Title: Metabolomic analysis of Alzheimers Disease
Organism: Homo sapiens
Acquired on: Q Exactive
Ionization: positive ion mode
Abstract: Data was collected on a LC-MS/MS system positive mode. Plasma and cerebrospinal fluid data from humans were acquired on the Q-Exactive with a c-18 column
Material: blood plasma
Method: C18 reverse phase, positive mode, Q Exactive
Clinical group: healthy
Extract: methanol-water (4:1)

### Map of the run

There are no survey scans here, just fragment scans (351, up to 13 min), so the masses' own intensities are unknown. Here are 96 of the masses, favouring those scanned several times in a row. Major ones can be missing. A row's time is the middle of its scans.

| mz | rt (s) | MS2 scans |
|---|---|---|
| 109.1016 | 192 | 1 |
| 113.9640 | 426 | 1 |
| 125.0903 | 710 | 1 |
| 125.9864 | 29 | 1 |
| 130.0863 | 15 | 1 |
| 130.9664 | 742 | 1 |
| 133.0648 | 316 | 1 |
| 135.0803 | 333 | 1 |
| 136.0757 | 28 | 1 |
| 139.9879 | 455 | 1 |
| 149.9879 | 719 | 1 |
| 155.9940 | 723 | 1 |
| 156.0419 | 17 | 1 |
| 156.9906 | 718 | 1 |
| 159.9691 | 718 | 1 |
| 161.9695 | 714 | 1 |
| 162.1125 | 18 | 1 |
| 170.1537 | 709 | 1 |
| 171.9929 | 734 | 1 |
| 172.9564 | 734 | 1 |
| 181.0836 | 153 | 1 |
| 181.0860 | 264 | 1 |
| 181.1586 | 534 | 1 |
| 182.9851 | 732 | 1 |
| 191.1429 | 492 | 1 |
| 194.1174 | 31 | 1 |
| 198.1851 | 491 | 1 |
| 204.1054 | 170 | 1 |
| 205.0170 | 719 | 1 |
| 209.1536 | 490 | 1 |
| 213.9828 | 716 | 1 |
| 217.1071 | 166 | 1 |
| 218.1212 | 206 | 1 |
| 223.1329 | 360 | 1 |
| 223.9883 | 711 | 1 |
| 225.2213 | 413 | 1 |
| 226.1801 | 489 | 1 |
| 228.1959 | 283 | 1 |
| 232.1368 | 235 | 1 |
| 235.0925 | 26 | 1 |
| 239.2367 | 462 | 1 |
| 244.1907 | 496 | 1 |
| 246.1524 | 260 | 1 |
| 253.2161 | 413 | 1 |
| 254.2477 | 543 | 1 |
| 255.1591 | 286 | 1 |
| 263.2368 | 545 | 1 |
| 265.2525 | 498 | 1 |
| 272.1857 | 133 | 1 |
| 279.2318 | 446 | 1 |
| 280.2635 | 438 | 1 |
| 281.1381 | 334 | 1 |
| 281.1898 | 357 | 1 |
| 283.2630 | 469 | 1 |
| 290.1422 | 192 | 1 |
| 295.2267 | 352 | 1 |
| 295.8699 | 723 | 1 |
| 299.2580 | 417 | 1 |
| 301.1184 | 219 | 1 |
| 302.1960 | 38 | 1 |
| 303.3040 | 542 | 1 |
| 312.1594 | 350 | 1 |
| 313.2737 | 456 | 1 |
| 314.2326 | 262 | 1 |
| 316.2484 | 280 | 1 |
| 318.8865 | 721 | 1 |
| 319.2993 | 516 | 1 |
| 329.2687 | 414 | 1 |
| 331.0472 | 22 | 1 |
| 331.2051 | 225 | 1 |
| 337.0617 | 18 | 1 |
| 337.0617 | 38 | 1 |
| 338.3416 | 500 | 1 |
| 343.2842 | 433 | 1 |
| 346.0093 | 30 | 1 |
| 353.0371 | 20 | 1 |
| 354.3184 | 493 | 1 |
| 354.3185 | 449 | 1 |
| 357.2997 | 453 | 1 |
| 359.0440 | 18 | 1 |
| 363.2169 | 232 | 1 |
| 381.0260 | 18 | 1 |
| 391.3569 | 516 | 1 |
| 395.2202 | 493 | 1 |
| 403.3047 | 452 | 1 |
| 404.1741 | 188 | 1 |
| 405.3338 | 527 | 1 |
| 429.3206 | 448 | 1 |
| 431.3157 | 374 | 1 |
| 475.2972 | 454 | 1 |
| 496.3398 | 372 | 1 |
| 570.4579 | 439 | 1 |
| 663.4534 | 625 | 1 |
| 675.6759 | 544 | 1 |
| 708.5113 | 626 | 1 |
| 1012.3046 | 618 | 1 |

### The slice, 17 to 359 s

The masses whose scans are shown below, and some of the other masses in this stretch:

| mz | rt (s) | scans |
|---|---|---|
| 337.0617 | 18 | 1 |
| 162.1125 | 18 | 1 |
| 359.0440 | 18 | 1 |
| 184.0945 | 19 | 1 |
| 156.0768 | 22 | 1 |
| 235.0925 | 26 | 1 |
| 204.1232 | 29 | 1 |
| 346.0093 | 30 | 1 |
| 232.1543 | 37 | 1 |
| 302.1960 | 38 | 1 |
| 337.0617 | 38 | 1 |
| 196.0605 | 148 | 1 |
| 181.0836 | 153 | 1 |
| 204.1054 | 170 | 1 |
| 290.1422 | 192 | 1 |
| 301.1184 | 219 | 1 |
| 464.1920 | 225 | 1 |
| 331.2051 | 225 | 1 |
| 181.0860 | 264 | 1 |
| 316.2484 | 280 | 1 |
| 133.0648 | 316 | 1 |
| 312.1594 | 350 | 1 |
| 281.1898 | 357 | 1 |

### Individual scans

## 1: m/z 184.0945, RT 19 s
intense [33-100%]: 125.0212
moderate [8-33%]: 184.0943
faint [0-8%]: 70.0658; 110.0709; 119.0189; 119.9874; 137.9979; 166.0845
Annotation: The ion is C7H15NNaO3+.
Assigned peaks: 125.0212: C4H6NaO3+; 184.0943: C7H15NNaO3+ precursor
Possible structures (probability): Carnitine, C[N+](C)(C)CC(O)CC(=O)O as [M+Na]+: 0.27; C[N+](C)(C)C(CO)CC(=O)[O-] as [M+Na]+ (in silico): 0.03; none of these: 0.70

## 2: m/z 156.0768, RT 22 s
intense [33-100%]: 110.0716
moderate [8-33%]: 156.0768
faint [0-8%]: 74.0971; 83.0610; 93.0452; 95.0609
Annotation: C6H9N3O2, seen as [M+H]+; assigned to histidine, NC(Cc1c[nH]cn1)C(=O)O.
Assigned peaks: 83.0610: C4H7N2+ (piece *Cc1c[nH]cn1); 95.0609: C5H7N2+; 110.0716: C5H8N3+ histidine immonium; 156.0768: C6H10N3O2+ precursor
Possible structures for C6H9N3O2 [M+H]+ (probability): histidine, NC(Cc1c[nH]cn1)C(=O)O: 0.91; none of these: 0.09

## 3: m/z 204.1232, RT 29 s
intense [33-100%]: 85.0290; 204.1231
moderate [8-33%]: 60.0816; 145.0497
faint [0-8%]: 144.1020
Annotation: The ion is C9H18NO4+.
Assigned peaks: 60.0816: C3H10N+; 85.0290: C4H5O2+; 145.0497: C6H9O4+; 204.1231: C9H18NO4+ precursor

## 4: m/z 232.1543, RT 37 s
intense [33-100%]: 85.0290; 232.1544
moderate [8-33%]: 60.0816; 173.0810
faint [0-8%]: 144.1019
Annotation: The ion is C11H22NO4+. Likely class: Fatty Acyls.
Assigned peaks: 60.0816: C3H10N+; 85.0290: C4H5O2+; 173.0810: C8H13O4+; 232.1544: C11H22NO4+ precursor

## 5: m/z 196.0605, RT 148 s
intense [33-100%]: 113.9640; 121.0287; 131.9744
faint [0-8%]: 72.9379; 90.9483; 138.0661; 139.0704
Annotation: The ion is C9H10NO4+.
Assigned peaks: 121.0287: C7H5O2+

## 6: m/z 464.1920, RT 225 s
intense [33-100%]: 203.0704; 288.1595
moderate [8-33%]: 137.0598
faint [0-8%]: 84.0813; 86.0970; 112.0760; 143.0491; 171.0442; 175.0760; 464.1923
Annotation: Likely formula C23H29NO9 ([M+H]+, ion C23H30NO9+). Likely class: Organooxygen compounds.
Assigned peaks: 137.0598: C8H9O2+; 203.0704: C12H11O3+; 288.1595: C17H22NO3+; 464.1923: C23H30NO9+ precursor
Possible structures for C23H29NO9 [M+H]+ (probability): COc1cc(C=CC=CC(=O)N2CCCCC2)ccc1OC1OC(C(=O)O)C(O)C(O)C1O (in silico): 0.21; COc1ccc(C=CC=CC(=O)N2CCCCC2)cc1OC1OC(C(=O)O)C(O)C(O)C1O (in silico): 0.03; none of these: 0.76

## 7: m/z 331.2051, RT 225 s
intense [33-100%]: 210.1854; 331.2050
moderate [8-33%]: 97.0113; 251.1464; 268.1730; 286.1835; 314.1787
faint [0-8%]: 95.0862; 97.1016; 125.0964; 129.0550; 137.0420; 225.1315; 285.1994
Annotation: The ion is C16H31N2O3S+.
Assigned peaks: 95.0862: C7H11+; 97.0113: C5H5S+; 97.1016: C7H13+; 125.0964: C8H13O+; 129.0550: C6H9O3+; 137.0420: C8H9S+; 210.1854: C13H24NO+; 225.1315: C13H21OS+; 251.1464: C15H23OS+; 268.1730: C15H26NOS+; 314.1787: C16H28NO3S+; 331.2050: C16H31N2O3S+ precursor

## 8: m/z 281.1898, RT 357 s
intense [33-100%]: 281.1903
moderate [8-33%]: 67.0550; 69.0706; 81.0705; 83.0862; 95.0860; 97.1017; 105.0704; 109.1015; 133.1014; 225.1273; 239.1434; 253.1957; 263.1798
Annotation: The ion is C20H25O+.
Assigned peaks: 67.0550: C5H7+; 69.0706: C5H9+; 81.0705: C6H9+; 83.0862: C6H11+; 95.0860: C7H11+; 97.1017: C7H13+; 105.0704: C8H9+; 109.1015: C8H13+; 133.1014: C10H13+; 225.1273: C16H17O+; 239.1434: C17H19O+; 253.1957: C19H25+; 263.1798: C20H23+; 281.1903: C20H25O+ precursor

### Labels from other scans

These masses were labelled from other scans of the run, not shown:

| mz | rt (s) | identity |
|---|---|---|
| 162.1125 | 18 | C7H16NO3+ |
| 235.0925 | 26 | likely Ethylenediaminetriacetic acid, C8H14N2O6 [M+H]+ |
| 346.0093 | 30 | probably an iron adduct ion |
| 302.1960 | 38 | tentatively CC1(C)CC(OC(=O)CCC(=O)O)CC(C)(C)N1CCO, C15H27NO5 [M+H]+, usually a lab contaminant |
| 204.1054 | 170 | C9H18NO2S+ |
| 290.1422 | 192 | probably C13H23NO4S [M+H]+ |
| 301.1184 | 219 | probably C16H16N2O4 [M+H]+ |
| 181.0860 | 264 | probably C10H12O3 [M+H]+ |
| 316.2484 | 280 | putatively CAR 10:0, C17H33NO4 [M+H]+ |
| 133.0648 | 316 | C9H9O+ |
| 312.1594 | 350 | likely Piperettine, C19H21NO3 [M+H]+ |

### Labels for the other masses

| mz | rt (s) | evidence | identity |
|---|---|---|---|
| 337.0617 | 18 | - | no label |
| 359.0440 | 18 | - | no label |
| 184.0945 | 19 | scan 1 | C7H15NNaO3+ |
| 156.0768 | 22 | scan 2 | histidine, C6H9N3O2 [M+H]+ |
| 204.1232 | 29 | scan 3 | C9H18NO4+ |
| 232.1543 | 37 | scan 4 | C11H22NO4+ |
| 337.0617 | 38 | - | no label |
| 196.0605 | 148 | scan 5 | C9H10NO4+ |
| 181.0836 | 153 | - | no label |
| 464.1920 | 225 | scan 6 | probably C23H29NO9 [M+H]+ |
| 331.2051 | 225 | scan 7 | C16H31N2O3S+ |
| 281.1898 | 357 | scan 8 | C20H25O+ |